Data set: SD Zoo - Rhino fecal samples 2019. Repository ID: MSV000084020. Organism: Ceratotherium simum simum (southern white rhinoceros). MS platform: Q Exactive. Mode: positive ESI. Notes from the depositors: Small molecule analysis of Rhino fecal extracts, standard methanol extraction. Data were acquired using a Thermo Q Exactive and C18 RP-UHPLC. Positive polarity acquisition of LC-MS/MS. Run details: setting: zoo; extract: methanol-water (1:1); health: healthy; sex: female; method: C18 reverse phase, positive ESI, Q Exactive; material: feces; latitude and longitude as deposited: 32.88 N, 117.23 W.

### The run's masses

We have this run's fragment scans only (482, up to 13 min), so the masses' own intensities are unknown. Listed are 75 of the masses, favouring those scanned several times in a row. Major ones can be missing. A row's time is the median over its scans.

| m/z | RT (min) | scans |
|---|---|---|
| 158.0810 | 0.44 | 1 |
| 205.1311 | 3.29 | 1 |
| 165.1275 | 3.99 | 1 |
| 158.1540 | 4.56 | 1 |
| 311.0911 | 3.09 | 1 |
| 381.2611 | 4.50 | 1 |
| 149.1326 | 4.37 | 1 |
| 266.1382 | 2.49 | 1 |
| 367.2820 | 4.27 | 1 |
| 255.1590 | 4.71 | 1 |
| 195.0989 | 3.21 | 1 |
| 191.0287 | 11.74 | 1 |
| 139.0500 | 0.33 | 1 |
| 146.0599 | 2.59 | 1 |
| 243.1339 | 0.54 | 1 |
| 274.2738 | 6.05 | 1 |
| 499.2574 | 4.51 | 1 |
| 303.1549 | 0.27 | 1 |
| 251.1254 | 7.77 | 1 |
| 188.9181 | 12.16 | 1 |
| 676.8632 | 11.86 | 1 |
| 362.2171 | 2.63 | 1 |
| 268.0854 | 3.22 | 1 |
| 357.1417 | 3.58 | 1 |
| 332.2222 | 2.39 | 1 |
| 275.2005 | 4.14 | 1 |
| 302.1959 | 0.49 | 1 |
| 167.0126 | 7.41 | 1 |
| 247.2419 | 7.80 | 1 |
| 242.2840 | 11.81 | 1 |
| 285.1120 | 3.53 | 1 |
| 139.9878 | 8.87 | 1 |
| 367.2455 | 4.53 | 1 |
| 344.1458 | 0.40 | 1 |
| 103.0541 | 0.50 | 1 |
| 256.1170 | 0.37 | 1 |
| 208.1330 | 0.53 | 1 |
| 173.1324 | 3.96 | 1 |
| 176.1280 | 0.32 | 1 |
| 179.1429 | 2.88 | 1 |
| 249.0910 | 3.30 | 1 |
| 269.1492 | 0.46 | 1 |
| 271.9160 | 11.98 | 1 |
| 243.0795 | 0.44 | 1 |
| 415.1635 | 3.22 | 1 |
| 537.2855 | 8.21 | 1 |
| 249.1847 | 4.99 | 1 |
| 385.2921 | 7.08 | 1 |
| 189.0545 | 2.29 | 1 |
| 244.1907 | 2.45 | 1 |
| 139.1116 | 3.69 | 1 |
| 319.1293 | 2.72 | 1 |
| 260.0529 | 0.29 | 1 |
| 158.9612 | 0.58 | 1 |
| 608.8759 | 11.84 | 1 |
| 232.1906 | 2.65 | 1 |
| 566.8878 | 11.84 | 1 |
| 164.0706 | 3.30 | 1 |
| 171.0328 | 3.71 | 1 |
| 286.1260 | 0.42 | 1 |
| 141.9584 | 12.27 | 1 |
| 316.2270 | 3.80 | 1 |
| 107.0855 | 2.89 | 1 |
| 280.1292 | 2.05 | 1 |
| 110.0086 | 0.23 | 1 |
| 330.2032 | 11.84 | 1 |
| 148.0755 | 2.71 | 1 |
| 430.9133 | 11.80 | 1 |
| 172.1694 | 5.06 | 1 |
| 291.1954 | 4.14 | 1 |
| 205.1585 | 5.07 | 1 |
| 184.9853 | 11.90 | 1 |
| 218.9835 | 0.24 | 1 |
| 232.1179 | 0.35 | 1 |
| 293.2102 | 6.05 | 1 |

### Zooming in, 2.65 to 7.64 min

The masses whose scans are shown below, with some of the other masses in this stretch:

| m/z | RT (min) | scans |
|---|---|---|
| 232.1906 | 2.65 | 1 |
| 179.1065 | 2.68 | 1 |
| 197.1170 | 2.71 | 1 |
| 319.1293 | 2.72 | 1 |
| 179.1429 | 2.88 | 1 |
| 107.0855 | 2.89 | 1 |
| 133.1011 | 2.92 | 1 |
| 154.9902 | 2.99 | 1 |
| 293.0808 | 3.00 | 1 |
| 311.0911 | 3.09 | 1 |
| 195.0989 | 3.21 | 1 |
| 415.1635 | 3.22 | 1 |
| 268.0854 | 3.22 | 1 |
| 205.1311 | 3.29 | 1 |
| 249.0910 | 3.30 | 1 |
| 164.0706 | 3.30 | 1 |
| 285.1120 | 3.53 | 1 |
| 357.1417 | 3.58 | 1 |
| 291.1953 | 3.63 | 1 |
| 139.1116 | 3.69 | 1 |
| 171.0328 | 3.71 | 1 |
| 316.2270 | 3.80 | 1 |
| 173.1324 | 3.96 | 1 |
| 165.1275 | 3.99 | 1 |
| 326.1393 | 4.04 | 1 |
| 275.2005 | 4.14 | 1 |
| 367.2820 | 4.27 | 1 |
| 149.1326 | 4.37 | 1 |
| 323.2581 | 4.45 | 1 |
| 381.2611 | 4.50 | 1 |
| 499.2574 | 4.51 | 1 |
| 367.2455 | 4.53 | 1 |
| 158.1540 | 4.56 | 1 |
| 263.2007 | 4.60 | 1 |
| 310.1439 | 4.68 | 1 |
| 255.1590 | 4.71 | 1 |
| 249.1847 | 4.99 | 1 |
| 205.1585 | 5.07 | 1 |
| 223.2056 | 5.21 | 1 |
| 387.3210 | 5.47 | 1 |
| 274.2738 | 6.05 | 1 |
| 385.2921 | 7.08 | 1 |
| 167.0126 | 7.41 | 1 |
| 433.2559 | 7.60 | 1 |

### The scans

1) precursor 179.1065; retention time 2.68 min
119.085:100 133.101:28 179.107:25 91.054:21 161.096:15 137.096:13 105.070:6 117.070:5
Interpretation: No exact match. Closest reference: 3-hydroxy-4,6-nonadienoic acid, CCC=CC=CC(O)CC(=O)O ([M+H-H2O]+ 153.0910), shifted by +26.0157 (+C2H2). Ion formula C11H15O2+. Suggests C2H2 more (two carbons and a double bond). Treat the relationship as a lead only.
Fragment ions:
- 91.054: C7H7+ (C4H8O2 lost)
- 105.070: C8H9+ (C3H6O2 lost)
- 117.070: C9H9+ (C2H6O2 lost)
- 119.085: C9H11+ (C2H4O2 lost)
- 133.101: C10H13+ (CH2O2 lost)
- 137.096: C9H13O+ (C2H2O lost)
- 161.096: C11H13O+ (H2O lost)
- 179.107: C11H15O2+ (precursor)

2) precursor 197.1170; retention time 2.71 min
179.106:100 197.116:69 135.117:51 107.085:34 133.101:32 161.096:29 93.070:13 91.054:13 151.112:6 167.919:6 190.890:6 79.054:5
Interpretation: Level 2: Loliolide | C11H16O3 | [M+H]+ | C1=C2C(C)(C)CC(O)CC2(C)OC1=O. Compound class: Organoheterocyclic compounds / Benzofurans.
Fragment ions:
- 79.054: C6H7+
- 91.054: C7H7+
- 93.070: C7H9+
- 107.085: C8H11+ (C3H6O3 lost)
- 133.101: C10H13+ (CH2O2 + H2O lost)
- 135.117: C10H15+ (CH2O3 lost)
- 151.112: C10H15O+ (CH2O2 lost)
- 161.096: C11H13O+ (2 H2O lost)
- 179.106: C11H15O2+ (H2O lost)
- 197.116: C11H17O3+ (precursor)

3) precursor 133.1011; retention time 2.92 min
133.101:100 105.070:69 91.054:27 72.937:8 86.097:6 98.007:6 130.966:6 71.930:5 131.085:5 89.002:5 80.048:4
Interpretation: The ion is C10H13+. A better scan would help confirm this.
Fragment ions:
- 91.054: C7H7+ (C3H6 lost)
- 105.070: C8H9+ (C2H4 lost)
- 133.101: C10H13+ (precursor)

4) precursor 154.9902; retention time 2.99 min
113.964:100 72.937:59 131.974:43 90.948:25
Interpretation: Reads as inorganic or metal-containing ion.

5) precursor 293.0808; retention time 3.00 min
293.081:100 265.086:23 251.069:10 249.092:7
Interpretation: Likely formula C18H12O4 ([M+H]+, ion C18H13O4+).
Fragment ions:
- 265.086: C17H13O3+ (CO lost)
- 293.081: C18H13O4+ (precursor)

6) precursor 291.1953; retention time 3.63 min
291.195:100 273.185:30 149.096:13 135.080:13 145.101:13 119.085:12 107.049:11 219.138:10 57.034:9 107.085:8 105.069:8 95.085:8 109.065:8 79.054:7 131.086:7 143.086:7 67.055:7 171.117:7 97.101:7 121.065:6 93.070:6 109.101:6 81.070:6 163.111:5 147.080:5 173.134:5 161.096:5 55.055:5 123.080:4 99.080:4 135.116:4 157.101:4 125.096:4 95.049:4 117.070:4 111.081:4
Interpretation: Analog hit: FA 18:4;O | [M+H-H2O]+ | delta +15.9949 | +O. That gives C18H27O3+. The formula is firmer than the structure.
Fragment ions:
- 55.055: C4H7+
- 57.034: C3H5O+
- 67.055: C5H7+
- 79.054: C6H7+
- 81.070: C6H9+
- 93.070: C7H9+
- 95.049: C6H7O+
- 95.085: C7H11+
- 97.101: C7H13+
- 99.080: C6H11O+
- 105.069: C8H9+
- 107.049: C7H7O+
- 107.085: C8H11+
- 109.065: C7H9O+
- 109.101: C8H13+
- 111.081: C7H11O+
- 117.070: C9H9+
- 119.085: C9H11+
- 121.065: C8H9O+
- 123.080: C8H11O+
- 125.096: C8H13O+
- 131.086: C10H11+
- 135.080: C9H11O+
- 135.116: C10H15+
- 143.086: C11H11+
- 145.101: C11H13+
- 147.080: C10H11O+
- 149.096: C10H13O+
- 157.101: C12H13+
- 161.096: C11H13O+
- 163.111: C11H15O+
- 171.117: C13H15+
- 273.185: C18H25O2+ (H2O lost)
- 291.195: C18H27O3+ (precursor)

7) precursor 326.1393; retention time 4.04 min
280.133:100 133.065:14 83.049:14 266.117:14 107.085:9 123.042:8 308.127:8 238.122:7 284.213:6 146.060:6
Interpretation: Ion formula probably C19H20NO4+.
Fragment ions:
- 83.049: C5H7O+
- 107.085: C8H11+
- 133.065: C9H9O+
- 146.060: C9H8NO+
- 238.122: C16H16NO+ (C3H4O3 lost)
- 266.117: C17H16NO2+ (C2H4O2 lost)
- 280.133: C18H18NO2+ (CH2O2 lost)
- 308.127: C19H18NO3+ (H2O lost)

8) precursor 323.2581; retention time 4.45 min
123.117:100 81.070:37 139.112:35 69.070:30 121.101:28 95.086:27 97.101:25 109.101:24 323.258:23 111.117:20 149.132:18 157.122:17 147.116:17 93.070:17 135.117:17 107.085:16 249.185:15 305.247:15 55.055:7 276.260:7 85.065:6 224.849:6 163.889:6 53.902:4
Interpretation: The ion is C20H35O3+.
Fragment ions:
- 55.055: C4H7+
- 69.070: C5H9+
- 81.070: C6H9+
- 85.065: C5H9O+
- 93.070: C7H9+
- 95.086: C7H11+
- 97.101: C7H13+
- 107.085: C8H11+
- 109.101: C8H13+
- 111.117: C8H15+
- 121.101: C9H13+
- 123.117: C9H15+
- 135.117: C10H15+
- 139.112: C9H15O+
- 147.116: C11H15+
- 149.132: C11H17+
- 157.122: C9H17O2+
- 249.185: C16H25O2+ (C4H10O lost)
- 305.247: C20H33O2+ (H2O lost)
- 323.258: C20H35O3+ (precursor)

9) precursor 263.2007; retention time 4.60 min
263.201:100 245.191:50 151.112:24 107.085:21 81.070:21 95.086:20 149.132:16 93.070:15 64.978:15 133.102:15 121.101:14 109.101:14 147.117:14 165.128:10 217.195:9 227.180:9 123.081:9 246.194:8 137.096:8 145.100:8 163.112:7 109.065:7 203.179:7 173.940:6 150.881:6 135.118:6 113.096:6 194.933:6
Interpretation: The ion is C17H27O2+.
Fragment ions:
- 81.070: C6H9+
- 93.070: C7H9+
- 95.086: C7H11+
- 107.085: C8H11+
- 109.065: C7H9O+
- 109.101: C8H13+
- 113.096: C7H13O+
- 121.101: C9H13+
- 123.081: C8H11O+
- 133.102: C10H13+
- 135.118: C10H15+
- 137.096: C9H13O+
- 147.117: C11H15+
- 149.132: C11H17+
- 151.112: C10H15O+
- 163.112: C11H15O+
- 165.128: C11H17O+ (C6H10O lost)
- 203.179: C15H23+ (C2H4O2 lost)
- 217.195: C16H25+ (CH2O2 lost)
- 227.180: C17H23+ (2 H2O lost)
- 245.191: C17H25O+ (H2O lost)
- 263.201: C17H27O2+ (precursor)

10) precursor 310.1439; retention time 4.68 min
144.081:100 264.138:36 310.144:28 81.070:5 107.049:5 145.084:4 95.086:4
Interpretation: Likely formula C19H19NO3 ([M+H]+, ion C19H20NO3+).
Fragment ions:
- 81.070: C6H9+
- 95.086: C7H11+
- 107.049: C7H7O+
- 144.081: C10H10N+
- 264.138: C18H18NO+ (CH2O2 lost)
- 310.144: C19H20NO3+ (precursor)

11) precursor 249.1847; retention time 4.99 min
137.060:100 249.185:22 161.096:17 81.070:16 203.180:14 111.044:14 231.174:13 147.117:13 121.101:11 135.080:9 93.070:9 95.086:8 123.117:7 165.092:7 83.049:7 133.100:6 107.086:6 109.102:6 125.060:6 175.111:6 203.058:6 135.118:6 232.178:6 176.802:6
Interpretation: The ion is C16H25O2+.
Fragment ions:
- 81.070: C6H9+
- 83.049: C5H7O+
- 93.070: C7H9+
- 95.086: C7H11+
- 107.086: C8H11+
- 109.102: C8H13+
- 111.044: C6H7O2+
- 121.101: C9H13+
- 123.117: C9H15+
- 125.060: C7H9O2+
- 135.080: C9H11O+
- 135.118: C10H15+
- 137.060: C8H9O2+
- 147.117: C11H15+
- 161.096: C11H13O+ (C5H12O lost)
- 165.092: C10H13O2+ (C6H12 lost)
- 203.180: C15H23+ (CH2O2 lost)
- 231.174: C16H23O+ (H2O lost)
- 249.185: C16H25O2+ (precursor)

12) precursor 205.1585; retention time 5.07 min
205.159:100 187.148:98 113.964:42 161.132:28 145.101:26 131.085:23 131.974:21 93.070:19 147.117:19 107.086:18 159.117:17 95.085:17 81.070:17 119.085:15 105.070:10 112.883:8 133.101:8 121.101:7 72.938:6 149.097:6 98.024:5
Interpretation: The ion is C14H21O+.
Fragment ions:
- 81.070: C6H9+
- 93.070: C7H9+
- 95.085: C7H11+
- 105.070: C8H9+
- 107.086: C8H11+ (C6H10O lost)
- 119.085: C9H11+ (C5H10O lost)
- 121.101: C9H13+ (C5H8O lost)
- 131.085: C10H11+ (C4H10O lost)
- 133.101: C10H13+ (C4H8O lost)
- 145.101: C11H13+ (C3H8O lost)
- 147.117: C11H15+ (C3H6O lost)
- 149.097: C10H13O+ (C4H8 lost)
- 159.117: C12H15+ (C2H6O lost)
- 161.132: C12H17+ (C2H4O lost)
- 187.148: C14H19+ (H2O lost)
- 205.159: C14H21O+ (precursor)

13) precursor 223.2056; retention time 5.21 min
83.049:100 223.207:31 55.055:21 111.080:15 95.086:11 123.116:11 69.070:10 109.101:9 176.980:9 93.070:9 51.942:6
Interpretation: The ion is C15H27O+.
Fragment ions:
- 55.055: C4H7+
- 69.070: C5H9+
- 83.049: C5H7O+
- 93.070: C7H9+
- 95.086: C7H11+
- 109.101: C8H13+
- 111.080: C7H11O+
- 123.116: C9H15+
- 223.207: C15H27O+ (precursor)

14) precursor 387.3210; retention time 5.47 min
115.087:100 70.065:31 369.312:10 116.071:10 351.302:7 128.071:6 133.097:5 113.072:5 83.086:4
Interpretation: Formula C21H42N2O4, ion [M+H]+. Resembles 3-hydroxyhexadecanoyl ornithine (C(C(=O)NC(CCCN)C(=O)O)C(O)CCCCCCCCCCCCC) but not peak for peak; possibly an isomer. The isomer (3-hydroxypentadecanoyl)lysine fits about as well.
Fragment ions:
- 70.065: C4H8N+
- 83.086: C6H11+
- 113.072: C5H9N2O+
- 115.087: C5H11N2O+
- 116.071: C5H10NO2+
- 133.097: C5H13N2O2+
- 351.302: C21H39N2O2+ (2 H2O lost)

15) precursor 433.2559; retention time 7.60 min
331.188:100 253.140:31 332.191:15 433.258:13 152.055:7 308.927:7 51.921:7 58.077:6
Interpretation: Likely formula C23H38O6 ([M+Na]+, ion C23H38NaO6+).
Possible structures for C23H38O6 [M+Na]+ (probability):
- CCC(C)C(=O)OC1CCCC2C=CC(C)C(CCC(O)CC(O)CC(=O)O)C21, p=19%
- CCC(C)C(=O)OC1CC(C)CC2C=CCC(CCC(O)CC(O)CC(=O)O)C21, p=9%
- CCC(C)C(=O)OC1CC(O)CC2CCC(C)C(CCC3CC(O)CC(=O)O3)C21, p=8%
- none of these, p=64%
Fragment ions:
- 253.140: C12H22NaO4+
- 331.188: C18H28NaO4+
- 433.258: C23H38NaO6+ (precursor)

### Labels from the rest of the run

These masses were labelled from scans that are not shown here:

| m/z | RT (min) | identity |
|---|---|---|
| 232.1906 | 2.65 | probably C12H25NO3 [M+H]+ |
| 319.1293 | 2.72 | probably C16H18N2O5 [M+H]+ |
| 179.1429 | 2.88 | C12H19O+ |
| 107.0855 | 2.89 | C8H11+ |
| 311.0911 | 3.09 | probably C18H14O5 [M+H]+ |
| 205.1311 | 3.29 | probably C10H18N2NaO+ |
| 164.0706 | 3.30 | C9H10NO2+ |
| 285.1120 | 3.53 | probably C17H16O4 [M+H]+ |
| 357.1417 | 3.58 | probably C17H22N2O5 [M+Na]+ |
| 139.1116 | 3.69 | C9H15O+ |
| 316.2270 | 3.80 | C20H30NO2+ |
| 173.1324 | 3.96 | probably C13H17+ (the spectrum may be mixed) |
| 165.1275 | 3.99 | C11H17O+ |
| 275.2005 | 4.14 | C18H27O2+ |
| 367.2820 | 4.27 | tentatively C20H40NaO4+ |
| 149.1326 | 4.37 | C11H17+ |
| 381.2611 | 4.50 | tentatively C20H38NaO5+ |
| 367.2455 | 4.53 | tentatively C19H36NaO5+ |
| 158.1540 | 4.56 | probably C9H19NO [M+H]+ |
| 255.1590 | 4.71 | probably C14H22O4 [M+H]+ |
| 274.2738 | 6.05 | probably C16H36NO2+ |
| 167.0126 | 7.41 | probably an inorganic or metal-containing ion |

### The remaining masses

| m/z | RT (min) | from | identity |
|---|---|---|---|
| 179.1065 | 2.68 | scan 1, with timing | probably [M+H-H2O]+ of the molecule that gives 197.1170 (putatively Loliolide) |
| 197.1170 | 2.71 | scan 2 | putatively Loliolide, C11H16O3 [M+H]+ |
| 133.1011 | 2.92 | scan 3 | probably C10H13+ |
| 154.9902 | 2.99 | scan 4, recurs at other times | probably an inorganic or metal-containing ion (perhaps background, or a peak's tail) |
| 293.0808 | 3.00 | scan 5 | probably C18H12O4 [M+H]+ |
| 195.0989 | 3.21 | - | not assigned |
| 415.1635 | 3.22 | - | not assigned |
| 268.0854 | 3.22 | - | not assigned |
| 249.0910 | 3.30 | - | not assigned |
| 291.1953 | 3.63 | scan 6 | C18H27O3+ |
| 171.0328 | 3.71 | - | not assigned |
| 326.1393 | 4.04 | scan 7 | tentatively C19H20NO4+ |
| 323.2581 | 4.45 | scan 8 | C20H35O3+ |
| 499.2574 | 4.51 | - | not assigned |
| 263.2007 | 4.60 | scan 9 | C17H27O2+ |
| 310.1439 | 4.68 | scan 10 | probably C19H19NO3 [M+H]+ |
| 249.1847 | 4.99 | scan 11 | C16H25O2+ |
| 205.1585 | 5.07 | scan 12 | C14H21O+ |
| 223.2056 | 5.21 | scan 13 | C15H27O+ |
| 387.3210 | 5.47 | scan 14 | tentatively 3-hydroxyhexadecanoyl ornithine or an isomer, C21H42N2O4 [M+H]+ |
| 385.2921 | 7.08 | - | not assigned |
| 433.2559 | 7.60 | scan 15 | probably C23H38O6 [M+Na]+ |

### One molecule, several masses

- At 2.71 min, 2 masses probably come from one molecule, putatively Loliolide (C11H16O3): 197.1170 [M+H]+ and 179.1065 [M+H-H2O]+.